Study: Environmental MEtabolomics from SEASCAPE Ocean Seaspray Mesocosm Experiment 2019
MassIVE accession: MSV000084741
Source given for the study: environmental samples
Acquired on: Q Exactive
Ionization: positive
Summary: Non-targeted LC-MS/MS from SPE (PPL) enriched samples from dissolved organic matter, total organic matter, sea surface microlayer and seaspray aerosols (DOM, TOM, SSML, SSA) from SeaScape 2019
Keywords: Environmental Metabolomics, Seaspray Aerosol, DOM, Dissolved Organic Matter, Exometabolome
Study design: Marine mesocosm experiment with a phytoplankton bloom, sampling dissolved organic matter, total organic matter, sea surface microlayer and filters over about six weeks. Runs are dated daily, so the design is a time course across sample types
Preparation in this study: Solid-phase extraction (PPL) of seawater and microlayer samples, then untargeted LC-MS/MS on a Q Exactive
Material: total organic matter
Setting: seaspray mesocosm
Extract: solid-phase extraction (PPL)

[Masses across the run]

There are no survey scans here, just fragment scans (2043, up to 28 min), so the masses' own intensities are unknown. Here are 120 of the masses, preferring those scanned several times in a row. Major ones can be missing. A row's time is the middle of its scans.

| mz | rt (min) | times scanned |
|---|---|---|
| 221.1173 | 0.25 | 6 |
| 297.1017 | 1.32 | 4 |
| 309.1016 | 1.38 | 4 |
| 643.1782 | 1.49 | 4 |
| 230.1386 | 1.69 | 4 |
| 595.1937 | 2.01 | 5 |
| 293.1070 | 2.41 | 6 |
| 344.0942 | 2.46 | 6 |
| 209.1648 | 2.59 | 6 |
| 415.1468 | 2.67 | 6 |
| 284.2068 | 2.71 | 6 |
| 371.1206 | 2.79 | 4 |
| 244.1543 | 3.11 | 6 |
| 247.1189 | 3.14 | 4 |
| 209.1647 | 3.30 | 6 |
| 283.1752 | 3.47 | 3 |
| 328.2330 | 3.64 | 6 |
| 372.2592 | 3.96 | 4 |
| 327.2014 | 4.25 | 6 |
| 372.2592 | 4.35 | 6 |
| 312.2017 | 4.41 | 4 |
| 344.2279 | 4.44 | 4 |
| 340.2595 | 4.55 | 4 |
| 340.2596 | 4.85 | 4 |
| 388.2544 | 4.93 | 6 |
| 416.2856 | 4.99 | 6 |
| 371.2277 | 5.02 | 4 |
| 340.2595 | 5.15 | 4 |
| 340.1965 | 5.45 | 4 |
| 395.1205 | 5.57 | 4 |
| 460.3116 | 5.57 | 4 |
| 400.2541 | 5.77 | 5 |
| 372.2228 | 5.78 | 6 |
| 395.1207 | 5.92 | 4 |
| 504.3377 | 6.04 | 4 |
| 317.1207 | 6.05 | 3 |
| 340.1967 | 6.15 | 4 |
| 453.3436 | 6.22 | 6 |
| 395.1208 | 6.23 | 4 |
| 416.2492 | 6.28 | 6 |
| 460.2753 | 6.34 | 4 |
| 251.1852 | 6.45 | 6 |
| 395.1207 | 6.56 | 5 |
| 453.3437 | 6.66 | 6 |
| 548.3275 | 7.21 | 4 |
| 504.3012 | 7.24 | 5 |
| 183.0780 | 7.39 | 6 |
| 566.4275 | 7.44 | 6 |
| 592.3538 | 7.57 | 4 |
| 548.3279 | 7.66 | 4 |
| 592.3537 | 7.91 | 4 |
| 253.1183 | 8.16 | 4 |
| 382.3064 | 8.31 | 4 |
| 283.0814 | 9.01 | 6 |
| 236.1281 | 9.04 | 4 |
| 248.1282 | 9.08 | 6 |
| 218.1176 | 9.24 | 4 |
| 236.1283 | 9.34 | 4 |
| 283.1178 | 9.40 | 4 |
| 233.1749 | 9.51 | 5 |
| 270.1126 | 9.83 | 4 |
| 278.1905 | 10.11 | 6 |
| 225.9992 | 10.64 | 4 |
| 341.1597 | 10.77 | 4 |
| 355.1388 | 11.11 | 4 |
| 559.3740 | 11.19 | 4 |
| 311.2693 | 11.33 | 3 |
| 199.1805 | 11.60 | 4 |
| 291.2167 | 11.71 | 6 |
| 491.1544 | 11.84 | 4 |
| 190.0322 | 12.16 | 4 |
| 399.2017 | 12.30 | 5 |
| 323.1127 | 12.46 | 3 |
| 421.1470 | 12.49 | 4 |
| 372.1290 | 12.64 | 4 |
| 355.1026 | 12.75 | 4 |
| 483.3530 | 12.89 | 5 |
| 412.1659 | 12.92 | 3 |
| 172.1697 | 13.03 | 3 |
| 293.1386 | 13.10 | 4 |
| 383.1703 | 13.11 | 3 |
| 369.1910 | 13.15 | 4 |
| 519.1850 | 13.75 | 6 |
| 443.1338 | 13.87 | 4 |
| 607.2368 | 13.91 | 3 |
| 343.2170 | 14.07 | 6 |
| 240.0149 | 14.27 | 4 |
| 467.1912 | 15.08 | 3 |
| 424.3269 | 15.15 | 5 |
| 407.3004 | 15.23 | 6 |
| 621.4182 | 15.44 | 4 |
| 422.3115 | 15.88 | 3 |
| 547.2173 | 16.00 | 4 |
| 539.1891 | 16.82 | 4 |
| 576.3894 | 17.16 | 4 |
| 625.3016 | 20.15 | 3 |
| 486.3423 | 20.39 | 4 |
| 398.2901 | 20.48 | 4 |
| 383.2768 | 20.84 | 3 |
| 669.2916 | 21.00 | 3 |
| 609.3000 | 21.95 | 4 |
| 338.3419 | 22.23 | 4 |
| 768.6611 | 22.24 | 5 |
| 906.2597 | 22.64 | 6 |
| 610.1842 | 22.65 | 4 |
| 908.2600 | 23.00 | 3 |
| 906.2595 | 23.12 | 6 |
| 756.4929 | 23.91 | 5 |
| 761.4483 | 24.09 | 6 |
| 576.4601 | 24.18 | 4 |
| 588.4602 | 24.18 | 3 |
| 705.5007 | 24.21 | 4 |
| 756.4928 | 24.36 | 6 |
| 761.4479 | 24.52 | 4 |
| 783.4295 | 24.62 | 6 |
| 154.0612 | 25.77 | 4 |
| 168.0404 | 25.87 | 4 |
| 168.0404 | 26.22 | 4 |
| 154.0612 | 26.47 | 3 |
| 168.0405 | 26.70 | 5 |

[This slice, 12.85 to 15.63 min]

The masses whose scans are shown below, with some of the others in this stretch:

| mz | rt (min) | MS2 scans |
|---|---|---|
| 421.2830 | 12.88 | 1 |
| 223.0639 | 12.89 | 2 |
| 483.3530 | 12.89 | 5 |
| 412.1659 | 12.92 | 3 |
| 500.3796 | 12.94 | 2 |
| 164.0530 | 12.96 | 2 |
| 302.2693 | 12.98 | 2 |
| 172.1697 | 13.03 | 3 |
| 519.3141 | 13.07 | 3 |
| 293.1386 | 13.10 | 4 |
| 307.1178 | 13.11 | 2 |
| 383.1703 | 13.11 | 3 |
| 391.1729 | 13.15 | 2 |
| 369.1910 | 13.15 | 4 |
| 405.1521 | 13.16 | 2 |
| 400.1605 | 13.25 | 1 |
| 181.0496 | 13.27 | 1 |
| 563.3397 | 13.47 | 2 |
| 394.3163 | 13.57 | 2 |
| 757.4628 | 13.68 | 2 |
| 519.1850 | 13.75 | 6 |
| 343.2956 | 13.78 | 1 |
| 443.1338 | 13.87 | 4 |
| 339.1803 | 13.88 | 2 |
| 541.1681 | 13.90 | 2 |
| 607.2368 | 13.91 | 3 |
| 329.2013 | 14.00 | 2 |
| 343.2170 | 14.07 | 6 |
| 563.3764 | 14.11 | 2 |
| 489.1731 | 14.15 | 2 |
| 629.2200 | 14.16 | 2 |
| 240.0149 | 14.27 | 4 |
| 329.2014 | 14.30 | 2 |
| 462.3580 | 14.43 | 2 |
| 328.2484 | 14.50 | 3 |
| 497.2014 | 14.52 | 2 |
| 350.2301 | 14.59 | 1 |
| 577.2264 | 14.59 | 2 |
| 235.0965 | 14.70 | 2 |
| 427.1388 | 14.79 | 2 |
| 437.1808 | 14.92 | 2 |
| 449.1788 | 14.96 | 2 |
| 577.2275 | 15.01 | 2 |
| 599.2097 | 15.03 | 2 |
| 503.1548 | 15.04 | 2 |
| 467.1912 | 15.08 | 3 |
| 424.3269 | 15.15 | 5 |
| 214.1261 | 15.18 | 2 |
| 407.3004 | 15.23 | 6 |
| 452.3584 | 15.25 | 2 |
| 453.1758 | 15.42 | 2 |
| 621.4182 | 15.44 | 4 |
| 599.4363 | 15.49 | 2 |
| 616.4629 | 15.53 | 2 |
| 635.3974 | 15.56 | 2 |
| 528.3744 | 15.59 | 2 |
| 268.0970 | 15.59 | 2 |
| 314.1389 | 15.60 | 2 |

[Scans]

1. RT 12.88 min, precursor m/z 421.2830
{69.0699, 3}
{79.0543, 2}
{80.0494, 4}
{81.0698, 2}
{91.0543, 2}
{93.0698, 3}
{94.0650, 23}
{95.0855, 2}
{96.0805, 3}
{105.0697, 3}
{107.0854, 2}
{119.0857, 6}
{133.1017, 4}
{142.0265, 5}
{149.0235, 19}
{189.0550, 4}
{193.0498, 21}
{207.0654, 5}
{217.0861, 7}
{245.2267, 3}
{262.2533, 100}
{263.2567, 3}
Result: Ion C20H42N2O5P+, likely [M+H]+ of C20H41N2O5P; structure open. Class: Organic phosphoric acids and derivatives.
Structure candidates for C20H41N2O5P [M+H]+, most likely first:
16% CCCCCCCCCC=CCCC=CC(O)C(N)COP(=O)(O)OCCN (in silico)
84% none of these
Peaks:
94.0650: C6H8N+
119.0857: C9H11+
133.1017: C10H13+
142.0265: C2H9NO4P+
262.2533: C18H32N+

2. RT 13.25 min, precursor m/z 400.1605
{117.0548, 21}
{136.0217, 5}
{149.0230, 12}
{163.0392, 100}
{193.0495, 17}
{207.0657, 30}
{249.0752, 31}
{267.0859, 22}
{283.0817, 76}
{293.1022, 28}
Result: Ion C18H26NO9+, likely [M+NH4]+ of C18H22O9; structure open.
Peaks:
117.0548: C5H9O3+
149.0230: C8H5O3+
163.0392: C9H7O3+
193.0495: C10H9O4+
207.0657: C11H11O4+
249.0752: C13H13O5+
267.0859: C13H15O6+
283.0817: C13H15O7+
293.1022: C15H17O6+

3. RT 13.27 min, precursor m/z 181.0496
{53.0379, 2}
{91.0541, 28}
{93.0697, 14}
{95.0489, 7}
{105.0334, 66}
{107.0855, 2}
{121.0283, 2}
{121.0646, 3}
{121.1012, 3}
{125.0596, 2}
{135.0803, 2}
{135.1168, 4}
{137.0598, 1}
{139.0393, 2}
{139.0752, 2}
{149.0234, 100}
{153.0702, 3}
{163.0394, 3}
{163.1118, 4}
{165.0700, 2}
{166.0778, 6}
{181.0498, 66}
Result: The ion is C9H9O4+.
Peaks:
91.0541: C7H7+
93.0697: C7H9+
95.0489: C6H7O+
105.0334: C7H5O+
149.0234: C8H5O3+
181.0498: C9H9O4+ precursor

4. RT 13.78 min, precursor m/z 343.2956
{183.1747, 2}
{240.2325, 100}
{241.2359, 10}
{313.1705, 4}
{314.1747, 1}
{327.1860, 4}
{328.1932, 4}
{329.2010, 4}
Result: The ion is C19H39N2O3+. Class: Carboxylic acids and derivatives.
Peaks:
240.2325: C15H30NO+

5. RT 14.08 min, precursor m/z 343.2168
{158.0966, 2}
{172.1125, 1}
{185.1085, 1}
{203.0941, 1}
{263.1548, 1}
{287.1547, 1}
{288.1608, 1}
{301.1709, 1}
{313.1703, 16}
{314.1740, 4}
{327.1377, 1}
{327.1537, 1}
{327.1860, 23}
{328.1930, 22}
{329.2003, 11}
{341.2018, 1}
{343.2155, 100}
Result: The ion is C24H27N2+.
Peaks:
158.0966: C11H12N+
263.1548: C18H19N2+
287.1547: C20H19N2+
313.1703: C22H21N2+
327.1860: C23H23N2+
328.1930: C23H24N2+•
329.2003: C23H25N2+
343.2155: C24H27N2+ precursor

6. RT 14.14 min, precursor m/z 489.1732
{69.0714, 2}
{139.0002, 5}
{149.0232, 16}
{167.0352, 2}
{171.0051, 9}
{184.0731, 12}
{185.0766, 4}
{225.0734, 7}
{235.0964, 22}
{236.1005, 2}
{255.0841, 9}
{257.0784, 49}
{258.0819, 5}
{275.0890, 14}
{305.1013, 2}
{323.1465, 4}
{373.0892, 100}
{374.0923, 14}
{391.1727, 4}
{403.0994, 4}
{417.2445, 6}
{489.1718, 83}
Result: Ion C23H30NaO10+, likely [M+Na]+ of C23H30O10; structure open.
Peaks:
139.0002: C4H4NaO4+
149.0232: C8H5O3+
225.0734: C9H14NaO5+
235.0964: C13H15O4+
255.0841: C10H16NaO6+
257.0784: C13H14NaO4+
275.0890: C13H16NaO5+
373.0892: C17H18NaO8+
489.1718: C23H30NaO10+ precursor

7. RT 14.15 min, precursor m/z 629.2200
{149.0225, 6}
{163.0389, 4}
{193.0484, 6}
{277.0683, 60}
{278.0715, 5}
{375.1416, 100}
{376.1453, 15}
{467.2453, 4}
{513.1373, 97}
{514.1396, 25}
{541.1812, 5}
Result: Ion C30H38NaO13+, likely [M+Na]+ of C30H38O13; structure open.
Peaks:
149.0225: C8H5O3+
163.0389: C9H7O3+
277.0683: C12H14NaO6+
375.1416: C18H24NaO7+
513.1373: C24H26NaO11+

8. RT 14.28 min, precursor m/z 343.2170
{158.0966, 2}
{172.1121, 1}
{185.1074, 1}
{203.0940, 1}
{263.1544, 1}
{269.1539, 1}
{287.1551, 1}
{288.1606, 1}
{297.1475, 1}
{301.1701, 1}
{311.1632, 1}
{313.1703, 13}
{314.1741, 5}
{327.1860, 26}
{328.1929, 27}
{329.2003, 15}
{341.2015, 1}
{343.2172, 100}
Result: The ion is C24H27N2+.
Peaks:
158.0966: C11H12N+
263.1544: C18H19N2+
287.1551: C20H19N2+
313.1703: C22H21N2+
327.1860: C23H23N2+
328.1929: C23H24N2+•
329.2003: C23H25N2+
343.2172: C24H27N2+ precursor

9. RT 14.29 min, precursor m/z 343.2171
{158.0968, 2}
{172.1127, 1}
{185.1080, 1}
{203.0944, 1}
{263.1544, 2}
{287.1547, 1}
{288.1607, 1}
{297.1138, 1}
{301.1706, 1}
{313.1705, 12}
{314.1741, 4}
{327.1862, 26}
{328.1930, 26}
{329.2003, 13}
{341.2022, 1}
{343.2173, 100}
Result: The ion is C24H27N2+.
Peaks:
158.0968: C11H12N+
263.1544: C18H19N2+
287.1547: C20H19N2+
313.1705: C22H21N2+
327.1862: C23H23N2+
328.1930: C23H24N2+•
329.2003: C23H25N2+
343.2173: C24H27N2+ precursor

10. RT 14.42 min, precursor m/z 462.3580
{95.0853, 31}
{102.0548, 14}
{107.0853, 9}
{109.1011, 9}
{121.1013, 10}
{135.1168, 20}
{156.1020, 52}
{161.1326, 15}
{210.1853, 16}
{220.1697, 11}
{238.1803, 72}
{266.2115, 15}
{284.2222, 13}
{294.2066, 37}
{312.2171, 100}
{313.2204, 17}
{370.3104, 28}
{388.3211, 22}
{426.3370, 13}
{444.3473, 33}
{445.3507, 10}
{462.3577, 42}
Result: The ion is C28H48NO4+.
Peaks:
95.0853: C7H11+
102.0548: C4H8NO2+
107.0853: C8H11+
109.1011: C8H13+
121.1013: C9H13+
135.1168: C10H15+
156.1020: C8H14NO2+
161.1326: C12H17+
210.1853: C13H24NO+
220.1697: C14H22NO+
238.1803: C14H24NO2+
266.2115: C16H28NO2+
284.2222: C16H30NO3+
294.2066: C17H28NO3+
312.2171: C17H30NO4+
370.3104: C25H40NO+
388.3211: C25H42NO2+
426.3370: C28H44NO2+
444.3473: C28H46NO3+
462.3577: C28H48NO4+ precursor

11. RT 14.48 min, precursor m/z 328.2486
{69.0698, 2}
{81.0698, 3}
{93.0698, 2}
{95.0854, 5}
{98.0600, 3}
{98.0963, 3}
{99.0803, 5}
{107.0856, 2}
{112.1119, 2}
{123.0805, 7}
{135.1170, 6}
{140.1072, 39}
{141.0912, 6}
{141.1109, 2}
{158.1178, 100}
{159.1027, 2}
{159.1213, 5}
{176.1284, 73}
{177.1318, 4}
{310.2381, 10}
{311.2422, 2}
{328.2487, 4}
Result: C18H33NO4, [M+H]+, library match (level 2). SMILES C1CCCCCCC(=O)NC(CC(C)C)C(O)CC(=O)OC1C.
Peaks:
107.0856: C8H11+
112.1119: C7H14N+
123.0805: C8H11O+
135.1170: C10H15+
140.1072: C8H14NO+
158.1178: C8H16NO2+
176.1284: C8H18NO3+
310.2381: C18H32NO3+
328.2487: C18H34NO4+ precursor

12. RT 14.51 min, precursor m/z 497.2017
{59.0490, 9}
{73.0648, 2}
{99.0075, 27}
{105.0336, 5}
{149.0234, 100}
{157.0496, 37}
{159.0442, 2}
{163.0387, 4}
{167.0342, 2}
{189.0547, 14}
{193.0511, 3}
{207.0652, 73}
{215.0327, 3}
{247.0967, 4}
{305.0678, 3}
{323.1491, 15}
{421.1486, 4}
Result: The ion is C24H33O11+.
Peaks:
59.0490: C3H7O+
99.0075: C4H3O3+
105.0336: C7H5O+
149.0234: C8H5O3+
157.0496: C7H9O4+
163.0387: C9H7O3+
189.0547: C11H9O3+
207.0652: C11H11O4+
323.1491: C17H23O6+

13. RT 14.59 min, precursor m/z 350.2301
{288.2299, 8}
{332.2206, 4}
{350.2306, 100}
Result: Ion C18H33NNaO4+, likely [M+Na]+ of C18H33NO4; structure open.
Peaks:
288.2299: C17H31NNaO+
350.2306: C18H33NNaO4+ precursor

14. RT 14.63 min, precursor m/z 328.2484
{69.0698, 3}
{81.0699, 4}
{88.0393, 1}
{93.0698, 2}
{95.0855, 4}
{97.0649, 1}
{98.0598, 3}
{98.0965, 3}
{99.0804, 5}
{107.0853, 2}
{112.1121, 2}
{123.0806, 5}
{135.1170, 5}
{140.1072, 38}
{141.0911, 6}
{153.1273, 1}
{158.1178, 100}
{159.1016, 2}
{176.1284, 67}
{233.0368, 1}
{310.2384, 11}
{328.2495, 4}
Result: Level 3: C18H33NO4 | [M+H]+ | CC(C)CC1NC(=O)CCCCCCCC(C)OC(=O)CC1O or isomer.
Peaks:
107.0853: C8H11+
112.1121: C7H14N+
123.0806: C8H11O+
135.1170: C10H15+
140.1072: C8H14NO+
158.1178: C8H16NO2+
176.1284: C8H18NO3+
310.2384: C18H32NO3+
328.2495: C18H34NO4+ precursor

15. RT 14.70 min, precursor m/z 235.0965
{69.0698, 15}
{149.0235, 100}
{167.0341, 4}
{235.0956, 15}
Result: The ion is C13H15O4+.
Structure candidates for C13H14O4 [M+H]+, most likely first:
13% O=C1OCCCCCOC(=O)c2ccccc21
5% 4,4-dimethyl-3,5-dihydro-2,6-benzodioxonine-1,7-dione, CC1(C)COC(=O)c2ccccc2C(=O)OC1
4% CC1(C)COC(=O)c2cccc(c2)C(=O)OC1
78% none of these
Peaks:
69.0698: C5H9+
149.0235: C8H5O3+
167.0341: C8H7O4+
235.0956: C13H15O4+ precursor

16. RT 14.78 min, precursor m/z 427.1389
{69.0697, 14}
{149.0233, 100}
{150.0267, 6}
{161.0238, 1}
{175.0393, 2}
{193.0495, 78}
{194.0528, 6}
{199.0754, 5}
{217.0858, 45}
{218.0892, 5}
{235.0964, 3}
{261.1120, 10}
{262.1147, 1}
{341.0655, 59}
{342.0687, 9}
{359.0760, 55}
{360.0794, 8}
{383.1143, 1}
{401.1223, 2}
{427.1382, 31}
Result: Ion C23H23O8+, likely [M+H]+ of C23H22O8; structure open.
Peaks:
69.0697: C5H9+
149.0233: C8H5O3+
193.0495: C10H9O4+
199.0754: C13H11O2+
217.0858: C13H13O3+
261.1120: C15H17O4+
341.0655: C18H13O7+
359.0760: C18H15O8+
427.1382: C23H23O8+ precursor

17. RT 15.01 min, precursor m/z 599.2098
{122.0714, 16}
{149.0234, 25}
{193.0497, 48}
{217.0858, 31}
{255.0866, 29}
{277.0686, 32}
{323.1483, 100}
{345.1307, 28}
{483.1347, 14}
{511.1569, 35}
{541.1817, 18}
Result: Ion C29H36NaO12+, likely [M+Na]+ of C29H36O12; structure open.
Structure candidates for C29H36O12 [M+Na]+, most likely first:
16% CC(C)(COC(=O)c1ccc(C(=O)OCCOCCO)cc1)COC(=O)c1ccc(C(=O)OCCOCCO)cc1 (in silico)
84% none of these
Peaks:
149.0234: C8H5O3+
193.0497: C10H9O4+
217.0858: C13H13O3+
255.0866: C12H15O6+
277.0686: C12H14NaO6+
323.1483: C17H23O6+
345.1307: C17H22NaO6+
511.1569: C25H28NaO10+

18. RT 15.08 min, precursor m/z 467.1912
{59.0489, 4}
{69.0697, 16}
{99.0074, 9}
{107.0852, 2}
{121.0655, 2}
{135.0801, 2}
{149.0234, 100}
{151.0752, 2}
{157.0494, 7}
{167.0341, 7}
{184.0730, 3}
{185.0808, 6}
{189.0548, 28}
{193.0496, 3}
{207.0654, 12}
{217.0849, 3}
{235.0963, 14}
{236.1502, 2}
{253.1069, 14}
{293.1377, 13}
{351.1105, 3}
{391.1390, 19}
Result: The ion is C23H31O10+.
Peaks:
59.0489: C3H7O+
69.0697: C5H9+
99.0074: C4H3O3+
149.0234: C8H5O3+
157.0494: C7H9O4+
167.0341: C8H7O4+
185.0808: C9H13O4+
189.0548: C11H9O3+
207.0654: C11H11O4+
235.0963: C13H15O4+
253.1069: C13H17O5+
293.1377: C16H21O5+
391.1390: C20H23O8+

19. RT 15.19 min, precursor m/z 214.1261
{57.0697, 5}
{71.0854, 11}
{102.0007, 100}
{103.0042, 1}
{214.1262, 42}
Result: Best structure, with high confidence: Octhilinone, CCCCCCCCn1sccc1=O (C11H19NOS, [M+H]+).
Structure candidates for C11H19NOS [M+H]+, most likely first:
97% Octhilinone, CCCCCCCCn1sccc1=O
3% none of these
Peaks:
57.0697: C4H9+ (piece *CCCC)
71.0854: C5H11+ (piece *CCCCC)
102.0007: C3H4NOS+
214.1262: C11H20NOS+ precursor

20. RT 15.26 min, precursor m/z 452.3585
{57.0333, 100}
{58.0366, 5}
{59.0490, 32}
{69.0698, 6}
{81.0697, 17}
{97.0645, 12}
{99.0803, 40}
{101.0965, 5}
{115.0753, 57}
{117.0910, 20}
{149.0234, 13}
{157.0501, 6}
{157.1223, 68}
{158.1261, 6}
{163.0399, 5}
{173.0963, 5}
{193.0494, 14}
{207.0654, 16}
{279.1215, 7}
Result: Ion C23H50NO7+, likely [M+NH4]+ of C23H46O7; structure open. Class: Organooxygen compounds.
Peaks:
57.0333: C3H5O+
59.0490: C3H7O+
69.0698: C5H9+
81.0697: C6H9+
97.0645: C6H9O+
99.0803: C6H11O+
101.0965: C6H13O+
115.0753: C6H11O2+
117.0910: C6H13O2+
157.0501: C7H9O4+
157.1223: C9H17O2+
173.0963: C12H13O+

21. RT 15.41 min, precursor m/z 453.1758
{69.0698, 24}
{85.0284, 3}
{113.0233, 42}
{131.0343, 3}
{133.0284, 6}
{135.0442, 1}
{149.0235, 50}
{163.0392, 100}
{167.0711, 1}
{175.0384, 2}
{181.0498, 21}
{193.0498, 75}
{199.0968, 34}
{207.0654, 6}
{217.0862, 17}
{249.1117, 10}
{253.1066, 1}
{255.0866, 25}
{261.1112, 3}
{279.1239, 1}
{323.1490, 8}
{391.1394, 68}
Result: Ion C22H29O10+, likely [M+H]+ of C22H28O10; structure open.
Peaks:
69.0698: C5H9+
113.0233: C5H5O3+
133.0284: C8H5O2+
149.0235: C8H5O3+
163.0392: C9H7O3+
181.0498: C9H9O4+
193.0498: C10H9O4+
199.0968: C10H15O4+
207.0654: C11H11O4+
217.0862: C13H13O3+
249.1117: C14H17O4+
255.0866: C12H15O6+
323.1490: C17H23O6+
391.1394: C20H23O8+

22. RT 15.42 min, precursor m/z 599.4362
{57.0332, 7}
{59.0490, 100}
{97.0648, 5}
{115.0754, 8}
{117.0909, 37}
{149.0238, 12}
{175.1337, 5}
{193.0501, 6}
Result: Putatively PPG (10) (C30H62O11, [M+H]+): CC(O)COC(C)COC(C)COC(C)COC(C)COC(C)COC(C)COC(C)COC(C)COC(C)CO Isomers are not excluded. Compound class: Organic oxygen compounds / Organooxygen compounds.
Peaks:
57.0332: C3H5O+
59.0490: C3H7O+
115.0754: C6H11O2+
117.0909: C6H13O2+
175.1337: C9H19O3+

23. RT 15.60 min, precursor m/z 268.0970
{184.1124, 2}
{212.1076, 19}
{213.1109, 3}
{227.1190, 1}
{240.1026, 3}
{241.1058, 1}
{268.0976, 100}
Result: The ion is C16H14NO3+. Class: Coumarins and derivatives.
Peaks:
184.1124: C13H14N+
212.1076: C14H14NO+
240.1026: C15H14NO2+
268.0976: C16H14NO3+ precursor

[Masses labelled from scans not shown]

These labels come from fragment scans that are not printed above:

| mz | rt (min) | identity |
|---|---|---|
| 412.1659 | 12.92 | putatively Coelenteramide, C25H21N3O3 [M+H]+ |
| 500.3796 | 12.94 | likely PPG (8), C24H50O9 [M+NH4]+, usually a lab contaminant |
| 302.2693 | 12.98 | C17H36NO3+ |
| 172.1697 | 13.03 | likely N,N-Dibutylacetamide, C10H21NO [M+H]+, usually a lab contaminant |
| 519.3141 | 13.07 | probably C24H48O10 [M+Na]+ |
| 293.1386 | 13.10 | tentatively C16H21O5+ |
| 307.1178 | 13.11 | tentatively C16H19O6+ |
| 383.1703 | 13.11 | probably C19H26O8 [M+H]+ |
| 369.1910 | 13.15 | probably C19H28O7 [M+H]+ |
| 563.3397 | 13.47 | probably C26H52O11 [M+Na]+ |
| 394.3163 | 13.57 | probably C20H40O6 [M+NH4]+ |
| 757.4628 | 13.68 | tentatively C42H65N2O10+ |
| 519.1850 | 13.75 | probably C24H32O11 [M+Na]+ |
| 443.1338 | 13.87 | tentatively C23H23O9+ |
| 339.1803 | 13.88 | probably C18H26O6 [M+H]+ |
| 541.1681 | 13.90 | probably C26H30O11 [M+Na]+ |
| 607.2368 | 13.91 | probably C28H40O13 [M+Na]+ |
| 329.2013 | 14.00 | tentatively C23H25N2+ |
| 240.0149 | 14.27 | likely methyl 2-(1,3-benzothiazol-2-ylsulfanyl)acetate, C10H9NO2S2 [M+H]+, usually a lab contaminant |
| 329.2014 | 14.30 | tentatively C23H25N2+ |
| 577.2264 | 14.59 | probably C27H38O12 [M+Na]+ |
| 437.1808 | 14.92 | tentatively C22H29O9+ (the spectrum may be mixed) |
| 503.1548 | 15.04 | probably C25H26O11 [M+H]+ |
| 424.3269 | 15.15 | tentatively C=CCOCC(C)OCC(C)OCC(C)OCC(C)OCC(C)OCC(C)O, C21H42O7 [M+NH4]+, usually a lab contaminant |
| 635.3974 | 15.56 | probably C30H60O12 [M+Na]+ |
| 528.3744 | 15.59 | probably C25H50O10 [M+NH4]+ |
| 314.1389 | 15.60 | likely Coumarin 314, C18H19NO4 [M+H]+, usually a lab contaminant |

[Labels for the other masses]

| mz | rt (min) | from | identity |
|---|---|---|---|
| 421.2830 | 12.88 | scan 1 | probably C20H41N2O5P [M+H]+ |
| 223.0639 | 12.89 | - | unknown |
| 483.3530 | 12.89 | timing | probably [M+H]+ of the molecule that gives 500.3796 (likely PPG (8)), usually a lab contaminant |
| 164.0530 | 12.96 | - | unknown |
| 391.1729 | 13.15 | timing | probably [M+Na]+ of the molecule that gives 369.1910 (C19H28O7) |
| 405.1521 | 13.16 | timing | probably [M+Na]+ of the molecule that gives 383.1703 (C19H26O8) |
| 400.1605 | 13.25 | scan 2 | probably C18H22O9 [M+NH4]+ |
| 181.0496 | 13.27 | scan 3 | C9H9O4+ |
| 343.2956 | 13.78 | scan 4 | C19H39N2O3+ |
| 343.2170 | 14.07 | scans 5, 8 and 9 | C24H27N2+ |
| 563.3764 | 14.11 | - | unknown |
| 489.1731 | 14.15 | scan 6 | probably C23H30O10 [M+Na]+ |
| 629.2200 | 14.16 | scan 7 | probably C30H38O13 [M+Na]+ |
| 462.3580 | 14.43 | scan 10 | C28H48NO4+ |
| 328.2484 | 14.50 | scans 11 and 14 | putatively CC(C)CC1NC(=O)CCCCCCCC(C)OC(=O)CC1O, C18H33NO4 [M+H]+ |
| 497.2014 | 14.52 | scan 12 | C24H33O11+ |
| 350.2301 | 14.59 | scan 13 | probably C18H33NO4 [M+Na]+ |
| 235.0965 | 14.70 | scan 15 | C13H15O4+ |
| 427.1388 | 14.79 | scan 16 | probably C23H22O8 [M+H]+ |
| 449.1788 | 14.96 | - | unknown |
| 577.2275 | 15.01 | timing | probably [M+H]+ of the molecule that gives 599.2097 (C29H36O12) |
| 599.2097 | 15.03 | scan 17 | probably C29H36O12 [M+Na]+ |
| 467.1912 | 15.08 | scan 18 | C23H31O10+ |
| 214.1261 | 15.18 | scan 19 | Octhilinone, C11H19NOS [M+H]+, usually a lab contaminant |
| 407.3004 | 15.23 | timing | probably [M+H]+ of the molecule that gives 424.3269 (tentatively C=CCOCC(C)OCC(C)OCC(C)OCC(C)OCC(C)OCC(C)O), usually a lab contaminant |
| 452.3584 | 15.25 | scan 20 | probably C23H46O7 [M+NH4]+ |
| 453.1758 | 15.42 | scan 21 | probably C22H28O10 [M+H]+ |
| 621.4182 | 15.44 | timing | probably [M+Na]+ of the molecule that gives 599.4363 (putatively PPG (10)), usually a lab contaminant |
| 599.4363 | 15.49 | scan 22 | putatively PPG (10), C30H62O11 [M+H]+, usually a lab contaminant |
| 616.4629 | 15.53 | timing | probably [M+NH4]+ of the molecule that gives 599.4363 (putatively PPG (10)), usually a lab contaminant |
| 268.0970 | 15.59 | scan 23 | C16H14NO3+ |

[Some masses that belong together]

- At 12.94 min, 2 masses probably come from one molecule, likely PPG (8) (C24H50O9), usually a lab contaminant: 500.3796 [M+NH4]+ and 483.3530 [M+H]+.
- At 13.11 min, 2 masses probably come from one molecule, C19H26O8: 383.1703 [M+H]+ and 405.1521 [M+Na]+.
- At 13.15 min, 2 masses probably come from one molecule, C19H28O7: 369.1910 [M+H]+ and 391.1729 [M+Na]+.
- At 15.03 min, 2 masses probably come from one molecule, C29H36O12: 599.2097 [M+Na]+ and 577.2275 [M+H]+.
- At 15.15 min, 2 masses probably come from one molecule, tentatively C=CCOCC(C)OCC(C)OCC(C)OCC(C)OCC(C)OCC(C)O (C21H42O7), usually a lab contaminant: 424.3269 [M+NH4]+ and 407.3004 [M+H]+.
- At 15.49 min, 3 masses probably come from one molecule, putatively PPG (10) (C30H62O11), usually a lab contaminant: 599.4363 [M+H]+, 621.4182 [M+Na]+ and 616.4629 [M+NH4]+.